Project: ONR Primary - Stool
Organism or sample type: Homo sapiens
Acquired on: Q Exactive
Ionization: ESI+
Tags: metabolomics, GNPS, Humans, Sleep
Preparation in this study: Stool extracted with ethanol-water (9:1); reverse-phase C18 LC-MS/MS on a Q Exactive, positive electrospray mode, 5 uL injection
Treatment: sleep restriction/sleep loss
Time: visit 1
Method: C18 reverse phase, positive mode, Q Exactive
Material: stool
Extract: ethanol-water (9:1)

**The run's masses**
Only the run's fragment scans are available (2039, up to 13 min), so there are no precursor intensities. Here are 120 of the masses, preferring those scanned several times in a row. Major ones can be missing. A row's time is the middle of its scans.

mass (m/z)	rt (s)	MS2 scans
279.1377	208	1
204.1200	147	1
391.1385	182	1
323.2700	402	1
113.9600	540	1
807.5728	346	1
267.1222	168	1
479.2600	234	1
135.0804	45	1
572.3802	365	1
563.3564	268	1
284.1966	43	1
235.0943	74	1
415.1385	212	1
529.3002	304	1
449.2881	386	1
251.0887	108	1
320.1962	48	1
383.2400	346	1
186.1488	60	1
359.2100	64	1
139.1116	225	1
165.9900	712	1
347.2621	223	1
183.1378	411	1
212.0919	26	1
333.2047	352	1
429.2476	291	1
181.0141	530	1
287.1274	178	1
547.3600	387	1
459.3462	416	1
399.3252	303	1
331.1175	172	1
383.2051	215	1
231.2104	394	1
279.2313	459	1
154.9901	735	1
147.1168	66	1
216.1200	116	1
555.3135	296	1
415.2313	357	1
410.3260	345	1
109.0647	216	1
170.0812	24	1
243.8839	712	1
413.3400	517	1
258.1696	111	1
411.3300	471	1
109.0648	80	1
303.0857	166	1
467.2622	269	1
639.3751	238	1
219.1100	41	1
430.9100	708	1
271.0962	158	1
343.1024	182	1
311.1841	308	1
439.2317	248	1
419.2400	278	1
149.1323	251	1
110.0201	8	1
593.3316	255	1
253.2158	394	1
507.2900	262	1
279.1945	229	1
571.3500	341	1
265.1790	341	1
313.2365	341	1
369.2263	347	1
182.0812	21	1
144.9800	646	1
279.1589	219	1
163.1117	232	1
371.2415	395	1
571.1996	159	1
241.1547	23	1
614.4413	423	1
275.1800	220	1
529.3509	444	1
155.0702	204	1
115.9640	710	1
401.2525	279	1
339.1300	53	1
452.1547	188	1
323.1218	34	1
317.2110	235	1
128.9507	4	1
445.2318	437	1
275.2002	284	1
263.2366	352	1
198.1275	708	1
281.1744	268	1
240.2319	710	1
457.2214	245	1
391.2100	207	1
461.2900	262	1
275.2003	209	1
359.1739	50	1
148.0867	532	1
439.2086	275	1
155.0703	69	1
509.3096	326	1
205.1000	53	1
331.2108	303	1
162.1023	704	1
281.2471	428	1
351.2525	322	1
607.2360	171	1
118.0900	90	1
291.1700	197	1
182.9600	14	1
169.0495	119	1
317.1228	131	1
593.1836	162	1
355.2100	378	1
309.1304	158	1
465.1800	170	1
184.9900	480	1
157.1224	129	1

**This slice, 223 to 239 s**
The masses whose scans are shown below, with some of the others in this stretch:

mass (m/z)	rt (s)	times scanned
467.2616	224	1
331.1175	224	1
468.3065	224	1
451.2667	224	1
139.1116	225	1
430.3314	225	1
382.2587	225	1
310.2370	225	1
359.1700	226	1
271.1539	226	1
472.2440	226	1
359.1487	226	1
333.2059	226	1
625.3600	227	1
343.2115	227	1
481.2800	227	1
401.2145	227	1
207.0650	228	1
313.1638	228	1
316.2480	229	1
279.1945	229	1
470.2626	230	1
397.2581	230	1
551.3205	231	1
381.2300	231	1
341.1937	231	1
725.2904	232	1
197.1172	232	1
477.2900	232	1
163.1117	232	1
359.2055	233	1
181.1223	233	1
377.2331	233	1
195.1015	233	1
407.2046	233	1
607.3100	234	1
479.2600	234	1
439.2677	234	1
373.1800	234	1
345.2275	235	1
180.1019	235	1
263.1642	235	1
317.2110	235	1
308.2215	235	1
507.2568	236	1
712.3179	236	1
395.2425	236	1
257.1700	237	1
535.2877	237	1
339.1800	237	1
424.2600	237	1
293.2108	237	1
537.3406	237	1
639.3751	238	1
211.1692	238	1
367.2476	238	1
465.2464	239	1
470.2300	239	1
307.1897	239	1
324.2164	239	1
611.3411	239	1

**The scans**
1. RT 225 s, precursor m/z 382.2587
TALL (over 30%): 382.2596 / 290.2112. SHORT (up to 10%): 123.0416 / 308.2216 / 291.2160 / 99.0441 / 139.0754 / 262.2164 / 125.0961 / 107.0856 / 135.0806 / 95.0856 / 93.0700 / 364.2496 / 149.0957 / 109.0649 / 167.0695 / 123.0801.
Likely formula C21H35NO5 ([M+H]+, ion C21H36NO5+).
Peak assignments: 93.0700 C7H9+ | 95.0856 C7H11+ | 99.0441 C5H7O2+ | 107.0856 C8H11+ | 109.0649 C7H9O+ | 139.0754 C8H11O2+ | 262.2164 C17H28NO+ | 290.2112 C18H28NO2+ | 308.2216 C18H30NO3+ | 364.2496 C21H34NO4+ | 382.2596 precursor

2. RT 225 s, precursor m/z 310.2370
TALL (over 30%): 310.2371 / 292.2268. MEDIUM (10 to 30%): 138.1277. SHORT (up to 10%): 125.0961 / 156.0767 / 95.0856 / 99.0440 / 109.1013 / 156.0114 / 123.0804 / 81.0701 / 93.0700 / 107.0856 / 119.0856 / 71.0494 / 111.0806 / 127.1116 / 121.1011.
Best ion formula, uncertain: C18H32NO3+. This scan alone may not settle the call.
Peak assignments: 71.0494 C4H7O+ | 81.0701 C6H9+ | 93.0700 C7H9+ | 95.0856 C7H11+ | 99.0440 C5H7O2+ | 107.0856 C8H11+ | 109.1013 C8H13+ | 111.0806 C7H11O+ | 119.0856 C9H11+ | 127.1116 C8H15O+ | 138.1277 C9H16N+ | 292.2268 C18H30NO2+ | 310.2371 precursor

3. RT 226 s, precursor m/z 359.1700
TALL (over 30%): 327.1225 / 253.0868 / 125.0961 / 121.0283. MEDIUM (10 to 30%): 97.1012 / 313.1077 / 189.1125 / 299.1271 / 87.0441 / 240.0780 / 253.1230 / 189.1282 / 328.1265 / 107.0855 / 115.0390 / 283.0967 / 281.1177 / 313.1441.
Low-mass fragments fit 115.0390 C5H7O3+, 107.0855 C8H11+, 97.1012 C7H13+, 87.0441 C4H7O2+. Formula: undetermined. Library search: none.

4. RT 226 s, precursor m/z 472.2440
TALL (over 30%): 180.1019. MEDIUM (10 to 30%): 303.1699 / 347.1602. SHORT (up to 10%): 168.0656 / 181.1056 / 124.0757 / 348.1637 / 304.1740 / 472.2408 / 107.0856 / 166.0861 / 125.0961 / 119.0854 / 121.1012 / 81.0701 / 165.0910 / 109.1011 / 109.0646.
Tentative formulas, best first: C25H34N3O6+, score 0.56. The first would be C25H33N3O6 as [M+H]+. Assuming C25H34N3O6+: peaks explained: 347.1602 C18H23N2O5+, 303.1699 C17H23N2O3+, 180.1019 C10H14NO2+, 168.0656 C8H10NO3+, 124.0757 C7H10NO+. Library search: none.

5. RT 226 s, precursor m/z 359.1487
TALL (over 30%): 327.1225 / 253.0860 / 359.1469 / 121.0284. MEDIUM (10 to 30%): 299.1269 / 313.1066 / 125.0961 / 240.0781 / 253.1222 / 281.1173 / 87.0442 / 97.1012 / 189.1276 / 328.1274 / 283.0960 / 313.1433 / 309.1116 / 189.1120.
Likely formula C20H22O6 ([M+H]+, ion C20H23O6+).
Candidates for C20H22O6 [M+H]+, with the chance of each: 0.49 COc1cc(-c2cc3cc(CCCO)cc(OC)c3o2)cc(OC)c1O | 0.51 none of these
Peak assignments: 87.0442 C4H7O2+ | 97.1012 C7H13+ | 121.0284 C7H5O2+ | 189.1120 C9H17O4+ | 189.1276 C13H17O+ | 240.0781 C15H12O3+• | 253.0860 C16H13O3+ | 253.1222 C17H17O2+ | 281.1173 C18H17O3+ | 283.0960 C17H15O4+ | 299.1269 C18H19O4+ | 309.1116 C19H17O4+ | 313.1066 C18H17O5+ | 313.1433 C19H21O4+ | 327.1225 C19H19O5+ | 359.1469 precursor

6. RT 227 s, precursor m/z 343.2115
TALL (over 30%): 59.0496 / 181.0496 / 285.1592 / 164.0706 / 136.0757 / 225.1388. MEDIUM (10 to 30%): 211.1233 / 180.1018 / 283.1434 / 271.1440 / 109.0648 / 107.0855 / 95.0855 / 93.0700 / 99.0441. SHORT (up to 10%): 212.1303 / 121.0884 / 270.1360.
Best ion formula, uncertain: C18H31O6+. This scan alone may not settle the call.

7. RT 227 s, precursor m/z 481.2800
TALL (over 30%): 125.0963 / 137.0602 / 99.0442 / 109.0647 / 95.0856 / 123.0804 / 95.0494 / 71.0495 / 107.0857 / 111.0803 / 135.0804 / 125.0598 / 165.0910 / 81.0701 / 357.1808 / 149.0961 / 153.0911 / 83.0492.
Best ion formula, uncertain: C26H41O8+.
Peak assignments: 71.0495 C4H7O+ | 81.0701 C6H9+ | 83.0492 C5H7O+ | 95.0494 C6H7O+ | 95.0856 C7H11+ | 99.0442 C5H7O2+ | 107.0857 C8H11+ | 109.0647 C7H9O+ | 111.0803 C7H11O+ | 125.0598 C7H9O2+ | 137.0602 C8H9O2+ | 153.0911 C9H13O2+ | 165.0910 C10H13O2+

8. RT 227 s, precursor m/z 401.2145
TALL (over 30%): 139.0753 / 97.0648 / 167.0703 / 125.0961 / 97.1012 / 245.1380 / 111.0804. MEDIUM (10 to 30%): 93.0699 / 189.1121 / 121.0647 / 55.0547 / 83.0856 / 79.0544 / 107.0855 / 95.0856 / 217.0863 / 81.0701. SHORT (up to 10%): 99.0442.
Low-mass fragments fit 121.0647 C8H9O+, 111.0804 C7H11O+, 107.0855 C8H11+, 99.0442 C5H7O2+, 97.1012 C7H13+, 97.0648 C6H9O+, 95.0856 C7H11+, 93.0699 C7H9+, 83.0856 C6H11+, 81.0701 C6H9+, 79.0544 C6H7+, 55.0547 C4H7+. Formula: undetermined. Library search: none.

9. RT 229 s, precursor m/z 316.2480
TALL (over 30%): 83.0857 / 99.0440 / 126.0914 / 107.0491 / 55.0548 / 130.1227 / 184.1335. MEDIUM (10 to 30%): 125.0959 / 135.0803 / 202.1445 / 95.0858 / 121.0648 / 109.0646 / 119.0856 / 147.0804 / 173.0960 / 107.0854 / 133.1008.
Best ion formula, uncertain: C17H34NO4+.
Peak assignments: 55.0548 C4H7+ | 83.0857 C6H11+ | 95.0858 C7H11+ | 99.0440 C5H7O2+ | 107.0491 C7H7O+ | 107.0854 C8H11+ | 109.0646 C7H9O+ | 119.0856 C9H11+ | 121.0648 C8H9O+ | 126.0914 C7H12NO+ | 130.1227 C7H16NO+ | 147.0804 C10H11O+ | 173.0960 C12H13O+ | 184.1335 C10H18NO2+ | 202.1445 C10H20NO3+

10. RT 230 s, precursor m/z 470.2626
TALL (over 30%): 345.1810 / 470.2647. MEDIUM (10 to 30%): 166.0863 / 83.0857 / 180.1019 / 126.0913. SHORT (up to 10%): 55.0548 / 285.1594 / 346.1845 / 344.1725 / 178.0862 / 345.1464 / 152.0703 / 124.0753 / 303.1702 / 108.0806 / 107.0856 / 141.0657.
Low-mass fragments fit 126.0913 C7H12NO+, 83.0857 C6H11+, 55.0548 C4H7+. Formula: undetermined. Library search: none.

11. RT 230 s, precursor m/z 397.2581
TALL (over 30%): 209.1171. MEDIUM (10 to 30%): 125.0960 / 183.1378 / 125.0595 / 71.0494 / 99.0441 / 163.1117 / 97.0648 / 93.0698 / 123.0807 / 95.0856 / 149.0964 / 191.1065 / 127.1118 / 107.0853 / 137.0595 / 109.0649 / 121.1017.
Likely formula C22H36O6 ([M+H]+, ion C22H37O6+).
Peak assignments: 71.0494 C4H7O+ | 93.0698 C7H9+ | 95.0856 C7H11+ | 97.0648 C6H9O+ | 99.0441 C5H7O2+ | 107.0853 C8H11+ | 109.0649 C7H9O+ | 125.0595 C7H9O2+ | 127.1118 C8H15O+ | 137.0595 C8H9O2+ | 163.1117 C11H15O+ | 183.1378 C11H19O2+ | 191.1065 C12H15O2+ | 209.1171 C12H17O3+

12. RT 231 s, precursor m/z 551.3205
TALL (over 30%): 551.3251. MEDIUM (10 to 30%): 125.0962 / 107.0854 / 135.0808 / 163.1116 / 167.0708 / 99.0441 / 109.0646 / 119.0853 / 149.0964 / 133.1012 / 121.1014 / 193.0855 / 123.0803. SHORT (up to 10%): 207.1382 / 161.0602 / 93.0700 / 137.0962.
Tentative formulas, best first: C30H47O9+, score 0.83. Assuming C30H47O9+: peaks explained: 207.1382 C13H19O2+, 193.0855 C11H13O3+, 167.0708 C9H11O3+, 163.1116 C11H15O+, 161.0602 C10H9O2+, 137.0962 C9H13O+, 119.0853 C9H11+, 109.0646 C7H9O+, 107.0854 C8H11+, 99.0441 C5H7O2+, 93.0700 C7H9+. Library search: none.

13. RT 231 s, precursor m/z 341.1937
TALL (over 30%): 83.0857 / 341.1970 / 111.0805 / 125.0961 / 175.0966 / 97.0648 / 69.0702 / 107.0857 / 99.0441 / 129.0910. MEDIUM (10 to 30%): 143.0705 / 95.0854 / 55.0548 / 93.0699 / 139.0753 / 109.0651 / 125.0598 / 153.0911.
Ion formula C18H29O6+; adduct and structure open.
Peak assignments: 55.0548 C4H7+ | 69.0702 C5H9+ | 83.0857 C6H11+ | 93.0699 C7H9+ | 95.0854 C7H11+ | 97.0648 C6H9O+ | 99.0441 C5H7O2+ | 107.0857 C8H11+ | 109.0651 C7H9O+ | 111.0805 C7H11O+ | 125.0598 C7H9O2+ | 129.0910 C7H13O2+ | 139.0753 C8H11O2+ | 143.0705 C7H11O3+ | 153.0911 C9H13O2+ | 175.0966 C8H15O4+ | 341.1970 precursor

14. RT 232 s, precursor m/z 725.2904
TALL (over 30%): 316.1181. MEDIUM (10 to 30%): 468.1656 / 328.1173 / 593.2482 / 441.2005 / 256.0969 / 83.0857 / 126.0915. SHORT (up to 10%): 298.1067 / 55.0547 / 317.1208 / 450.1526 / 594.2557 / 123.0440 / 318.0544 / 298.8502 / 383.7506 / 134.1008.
Mass differences fit C5H8O4 to 593.2482. Low-mass fragments fit 126.0915 C7H12NO+, 83.0857 C6H11+, 55.0547 C4H7+. Tentative formulas, best first: C37H45N2O13+, score 0.19. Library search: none.

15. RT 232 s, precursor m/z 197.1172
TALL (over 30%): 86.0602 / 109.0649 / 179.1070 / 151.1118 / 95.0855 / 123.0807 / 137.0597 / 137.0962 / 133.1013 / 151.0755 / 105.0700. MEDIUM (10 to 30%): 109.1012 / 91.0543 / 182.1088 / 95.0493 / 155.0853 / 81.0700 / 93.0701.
Ion formula C11H17O3+; adduct and structure open.
Peak assignments: 81.0700 C6H9+ | 91.0543 C7H7+ | 93.0701 C7H9+ | 95.0493 C6H7O+ | 95.0855 C7H11+ | 105.0700 C8H9+ | 109.0649 C7H9O+ | 109.1012 C8H13+ | 137.0597 C8H9O2+ | 137.0962 C9H13O+ | 151.0755 C9H11O2+ | 151.1118 C10H15O+ | 179.1070 C11H15O2+

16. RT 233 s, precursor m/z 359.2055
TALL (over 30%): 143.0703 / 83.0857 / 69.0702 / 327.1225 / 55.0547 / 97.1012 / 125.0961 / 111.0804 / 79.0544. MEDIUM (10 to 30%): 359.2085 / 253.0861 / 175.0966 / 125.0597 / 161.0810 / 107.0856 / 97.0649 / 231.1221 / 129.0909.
Best ion formula, uncertain: C18H31O7+.
Peak assignments: 55.0547 C4H7+ | 69.0702 C5H9+ | 79.0544 C6H7+ | 83.0857 C6H11+ | 97.0649 C6H9O+ | 97.1012 C7H13+ | 107.0856 C8H11+ | 111.0804 C7H11O+ | 125.0597 C7H9O2+ | 129.0909 C7H13O2+ | 143.0703 C7H11O3+ | 161.0810 C7H13O4+ | 175.0966 C8H15O4+ | 231.1221 C11H19O5+ | 359.2085 precursor

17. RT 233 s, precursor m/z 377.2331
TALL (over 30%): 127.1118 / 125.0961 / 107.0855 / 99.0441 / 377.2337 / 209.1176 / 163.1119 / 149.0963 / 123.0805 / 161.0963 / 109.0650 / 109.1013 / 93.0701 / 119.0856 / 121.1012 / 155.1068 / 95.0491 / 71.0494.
Best ion formula, uncertain: C22H33O5+.
Peak assignments: 71.0494 C4H7O+ | 93.0701 C7H9+ | 95.0491 C6H7O+ | 99.0441 C5H7O2+ | 107.0855 C8H11+ | 109.0650 C7H9O+ | 109.1013 C8H13+ | 119.0856 C9H11+ | 127.1118 C8H15O+ | 155.1068 C9H15O2+ | 161.0963 C11H13O+ | 163.1119 C11H15O+ | 209.1176 C12H17O3+ | 377.2337 precursor

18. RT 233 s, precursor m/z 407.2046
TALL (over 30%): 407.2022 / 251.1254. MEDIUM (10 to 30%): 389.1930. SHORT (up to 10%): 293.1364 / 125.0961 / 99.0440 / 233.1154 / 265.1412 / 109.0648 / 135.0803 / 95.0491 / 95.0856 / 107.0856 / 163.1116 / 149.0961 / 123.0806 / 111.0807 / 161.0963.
Best ion formula, uncertain: C20H32NaO7+.
Peak assignments: 95.0491 C6H7O+ | 95.0856 C7H11+ | 99.0440 C5H7O2+ | 107.0856 C8H11+ | 109.0648 C7H9O+ | 111.0807 C7H11O+ | 161.0963 C11H13O+ | 163.1116 C11H15O+ | 233.1154 C12H18NaO3+ | 251.1254 C12H20NaO4+ | 265.1412 C13H22NaO4+ | 293.1364 C14H22NaO5+ | 389.1930 C20H30NaO6+ | 407.2022 precursor

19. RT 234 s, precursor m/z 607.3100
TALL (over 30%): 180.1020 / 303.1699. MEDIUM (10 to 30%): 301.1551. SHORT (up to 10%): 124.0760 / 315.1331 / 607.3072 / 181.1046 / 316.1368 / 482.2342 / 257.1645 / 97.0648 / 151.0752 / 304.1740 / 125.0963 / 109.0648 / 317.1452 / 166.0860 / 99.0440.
Best ion formula, uncertain: C33H43N4O7+. Class: Tetrapyrroles and derivatives.
Peak assignments: 124.0760 C7H10NO+ | 180.1020 C10H14NO2+ | 301.1551 C17H21N2O3+ | 303.1699 C17H23N2O3+ | 315.1331 C17H19N2O4+ | 607.3072 precursor

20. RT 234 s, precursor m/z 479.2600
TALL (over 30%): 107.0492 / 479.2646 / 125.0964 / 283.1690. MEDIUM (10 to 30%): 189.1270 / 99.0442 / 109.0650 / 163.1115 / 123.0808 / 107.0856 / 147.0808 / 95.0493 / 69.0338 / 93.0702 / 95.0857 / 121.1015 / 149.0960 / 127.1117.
Low-mass fragments fit 127.1117 C8H15O+, 109.0650 C7H9O+, 107.0856 C8H11+, 107.0492 C7H7O+, 99.0442 C5H7O2+, 95.0857 C7H11+, 95.0493 C6H7O+, 93.0702 C7H9+, 69.0338 C4H5O+. Tentative formulas, best first: C21H39N2O10+, score 0.41; C30H39O3S+, score 0.09. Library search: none.

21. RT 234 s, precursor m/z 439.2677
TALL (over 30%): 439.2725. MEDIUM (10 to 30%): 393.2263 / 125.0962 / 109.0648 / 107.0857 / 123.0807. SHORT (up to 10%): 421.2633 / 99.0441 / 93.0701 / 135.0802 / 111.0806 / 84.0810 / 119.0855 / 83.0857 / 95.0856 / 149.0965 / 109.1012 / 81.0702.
Mass differences fit C2H6O to 393.2263. Low-mass fragments fit 119.0855 C9H11+, 111.0806 C7H11O+, 109.1012 C8H13+, 109.0648 C7H9O+, 107.0857 C8H11+, 99.0441 C5H7O2+, 95.0856 C7H11+, 93.0701 C7H9+, 84.0810 C5H10N+, 83.0857 C6H11+, 81.0702 C6H9+. Commonly read as 84.0810 (lysine or pipecolate immonium), though other structures fit. Formula: undetermined. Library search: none.

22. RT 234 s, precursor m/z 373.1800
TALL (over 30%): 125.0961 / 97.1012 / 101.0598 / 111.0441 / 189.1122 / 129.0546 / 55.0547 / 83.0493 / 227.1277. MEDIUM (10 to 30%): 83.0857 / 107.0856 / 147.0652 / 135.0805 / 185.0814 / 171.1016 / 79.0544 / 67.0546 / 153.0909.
Best ion formula, uncertain: C25H25O3+. This ion alone may not settle the call.
Peak assignments: 55.0547 C4H7+ | 67.0546 C5H7+ | 79.0544 C6H7+ | 83.0493 C5H7O+ | 83.0857 C6H11+ | 97.1012 C7H13+ | 101.0598 C5H9O2+ | 107.0856 C8H11+ | 111.0441 C6H7O2+ | 129.0546 C6H9O3+ | 153.0909 C9H13O2+ | 171.1016 C9H15O3+

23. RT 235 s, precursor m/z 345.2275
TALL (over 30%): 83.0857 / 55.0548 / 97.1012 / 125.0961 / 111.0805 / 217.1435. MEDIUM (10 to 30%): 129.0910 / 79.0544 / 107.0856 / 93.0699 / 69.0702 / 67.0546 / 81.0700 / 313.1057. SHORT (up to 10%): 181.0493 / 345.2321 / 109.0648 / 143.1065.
Best ion formula, uncertain: C18H33O6+.
Peak assignments: 55.0548 C4H7+ | 67.0546 C5H7+ | 69.0702 C5H9+ | 79.0544 C6H7+ | 81.0700 C6H9+ | 83.0857 C6H11+ | 93.0699 C7H9+ | 97.1012 C7H13+ | 107.0856 C8H11+ | 109.0648 C7H9O+ | 111.0805 C7H11O+ | 129.0910 C7H13O2+ | 143.1065 C8H15O2+ | 181.0493 C9H9O4+ | 217.1435 C11H21O4+

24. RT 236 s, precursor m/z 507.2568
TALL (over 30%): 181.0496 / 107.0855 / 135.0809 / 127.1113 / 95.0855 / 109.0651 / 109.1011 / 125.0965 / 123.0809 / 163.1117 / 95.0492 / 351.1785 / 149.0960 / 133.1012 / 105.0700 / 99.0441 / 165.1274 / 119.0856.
Low-mass fragments fit 165.1274 C11H17O+, 163.1117 C11H15O+, 119.0856 C9H11+, 109.1011 C8H13+, 109.0651 C7H9O+, 107.0855 C8H11+, 105.0700 C8H9+, 99.0441 C5H7O2+, 95.0855 C7H11+, 95.0492 C6H7O+. Tentative formulas, best first: C27H39O9+, score 0.19. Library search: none.

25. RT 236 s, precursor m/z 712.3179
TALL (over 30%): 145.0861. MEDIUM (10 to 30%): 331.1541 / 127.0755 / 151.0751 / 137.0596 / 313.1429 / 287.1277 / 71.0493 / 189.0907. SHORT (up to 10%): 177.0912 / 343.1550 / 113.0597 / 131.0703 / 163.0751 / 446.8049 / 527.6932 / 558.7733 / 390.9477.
Best ion formula, uncertain: C34H50NO15+.
Peak assignments: 71.0493 C4H7O+ | 113.0597 C6H9O2+ | 127.0755 C7H11O2+ | 137.0596 C8H9O2+ | 145.0861 C7H13O3+ | 151.0751 C9H11O2+ | 177.0912 C11H13O2+ | 189.0907 C12H13O2+ | 287.1277 C17H19O4+ | 313.1429 C19H21O4+ | 331.1541 C19H23O5+ | 343.1550 C20H23O5+

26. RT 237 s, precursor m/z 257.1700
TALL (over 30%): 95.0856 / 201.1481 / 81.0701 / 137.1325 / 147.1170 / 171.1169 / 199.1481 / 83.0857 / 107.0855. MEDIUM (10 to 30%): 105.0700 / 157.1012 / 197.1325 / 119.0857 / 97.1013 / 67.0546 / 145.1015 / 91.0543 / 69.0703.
Low-mass fragments fit 137.1325 C10H17+, 107.0855 C8H11+, 97.1013 C7H13+, 95.0856 C7H11+, 83.0857 C6H11+, 81.0701 C6H9+, 69.0703 C5H9+, 67.0546 C5H7+. Formula: undetermined. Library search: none.

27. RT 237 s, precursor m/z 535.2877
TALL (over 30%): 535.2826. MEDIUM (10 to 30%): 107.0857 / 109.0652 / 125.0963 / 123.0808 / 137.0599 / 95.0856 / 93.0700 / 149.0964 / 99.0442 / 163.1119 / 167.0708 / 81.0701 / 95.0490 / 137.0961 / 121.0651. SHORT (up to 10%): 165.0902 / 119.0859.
Low-mass fragments fit 167.0708 C9H11O3+, 163.1119 C11H15O+, 137.0961 C9H13O+, 121.0651 C8H9O+, 119.0859 C9H11+, 109.0652 C7H9O+, 107.0857 C8H11+, 99.0442 C5H7O2+, 95.0856 C7H11+, 95.0490 C6H7O+, 93.0700 C7H9+, 81.0701 C6H9+. Tentative formulas, best first: C29H43O9+, score 0.12; C27H44NaO9+, score 0.11. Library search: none.

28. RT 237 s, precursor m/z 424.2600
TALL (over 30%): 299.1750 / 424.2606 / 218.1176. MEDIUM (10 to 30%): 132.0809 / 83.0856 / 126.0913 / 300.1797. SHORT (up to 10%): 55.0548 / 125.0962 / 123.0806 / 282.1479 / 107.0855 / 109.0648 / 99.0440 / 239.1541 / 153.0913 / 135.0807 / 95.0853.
Low-mass fragments fit 153.0913 C9H13O2+, 132.0809 C9H10N+, 126.0913 C7H12NO+, 109.0648 C7H9O+, 107.0855 C8H11+, 99.0440 C5H7O2+, 95.0853 C7H11+, 83.0856 C6H11+, 55.0548 C4H7+. Tentative formulas, best first: C25H34N3O3+, score 0.19. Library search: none.

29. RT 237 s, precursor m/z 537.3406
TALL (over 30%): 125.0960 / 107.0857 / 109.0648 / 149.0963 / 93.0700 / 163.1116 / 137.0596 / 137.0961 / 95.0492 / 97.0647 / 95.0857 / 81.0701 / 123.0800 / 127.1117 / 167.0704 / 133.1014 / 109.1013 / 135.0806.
Tentative formulas, best first: C30H49O8+, score 0.71. Assuming C30H49O8+: peaks explained: 167.0704 C9H11O3+, 163.1116 C11H15O+, 137.0961 C9H13O+, 137.0596 C8H9O2+, 127.1117 C8H15O+, 109.1013 C8H13+, 109.0648 C7H9O+, 107.0857 C8H11+, 97.0647 C6H9O+, 95.0857 C7H11+, 95.0492 C6H7O+, 93.0700 C7H9+, 81.0701 C6H9+. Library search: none.

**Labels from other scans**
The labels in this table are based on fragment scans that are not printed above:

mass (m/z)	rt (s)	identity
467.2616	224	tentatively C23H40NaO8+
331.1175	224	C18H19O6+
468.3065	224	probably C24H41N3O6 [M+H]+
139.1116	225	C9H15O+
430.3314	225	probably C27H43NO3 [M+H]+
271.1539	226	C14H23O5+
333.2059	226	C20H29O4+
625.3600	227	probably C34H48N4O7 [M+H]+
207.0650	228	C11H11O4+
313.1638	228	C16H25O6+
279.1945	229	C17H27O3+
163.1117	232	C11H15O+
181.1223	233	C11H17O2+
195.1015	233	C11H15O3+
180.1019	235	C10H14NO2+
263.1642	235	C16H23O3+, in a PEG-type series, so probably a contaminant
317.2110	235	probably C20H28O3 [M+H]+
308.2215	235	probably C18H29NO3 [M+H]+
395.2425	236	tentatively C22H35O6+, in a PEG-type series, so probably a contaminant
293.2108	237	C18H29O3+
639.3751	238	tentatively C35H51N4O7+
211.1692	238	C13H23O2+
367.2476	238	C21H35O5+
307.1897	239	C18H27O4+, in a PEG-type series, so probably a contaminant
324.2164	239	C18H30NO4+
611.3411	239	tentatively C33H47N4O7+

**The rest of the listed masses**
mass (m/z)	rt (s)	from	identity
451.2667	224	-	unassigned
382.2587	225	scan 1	probably C21H35NO5 [M+H]+
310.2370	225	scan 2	tentatively C18H32NO3+
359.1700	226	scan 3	unassigned
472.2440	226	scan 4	unassigned
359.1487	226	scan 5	probably C20H22O6 [M+H]+
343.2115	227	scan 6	tentatively C18H31O6+
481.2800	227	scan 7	tentatively C26H41O8+
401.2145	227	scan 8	unassigned
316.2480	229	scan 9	tentatively C17H34NO4+
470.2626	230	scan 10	unassigned
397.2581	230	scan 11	probably C22H36O6 [M+H]+
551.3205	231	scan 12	unassigned
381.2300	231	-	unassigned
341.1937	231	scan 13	C18H29O6+
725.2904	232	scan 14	unassigned
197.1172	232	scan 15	C11H17O3+
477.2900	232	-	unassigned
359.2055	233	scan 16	tentatively C18H31O7+
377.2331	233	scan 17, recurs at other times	tentatively C22H33O5+ (perhaps background, or a peak's tail)
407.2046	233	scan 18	tentatively C20H32NaO7+
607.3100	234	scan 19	tentatively C33H43N4O7+
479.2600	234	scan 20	unassigned
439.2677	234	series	likely a PEG-type polymer or detergent, one of a series with steps of C2H4O
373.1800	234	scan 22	tentatively C25H25O3+
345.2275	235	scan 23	tentatively C18H33O6+
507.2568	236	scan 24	unassigned
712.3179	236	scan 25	tentatively C34H50NO15+
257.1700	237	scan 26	unassigned
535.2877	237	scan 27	unassigned
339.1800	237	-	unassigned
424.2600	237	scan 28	unassigned
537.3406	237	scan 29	unassigned
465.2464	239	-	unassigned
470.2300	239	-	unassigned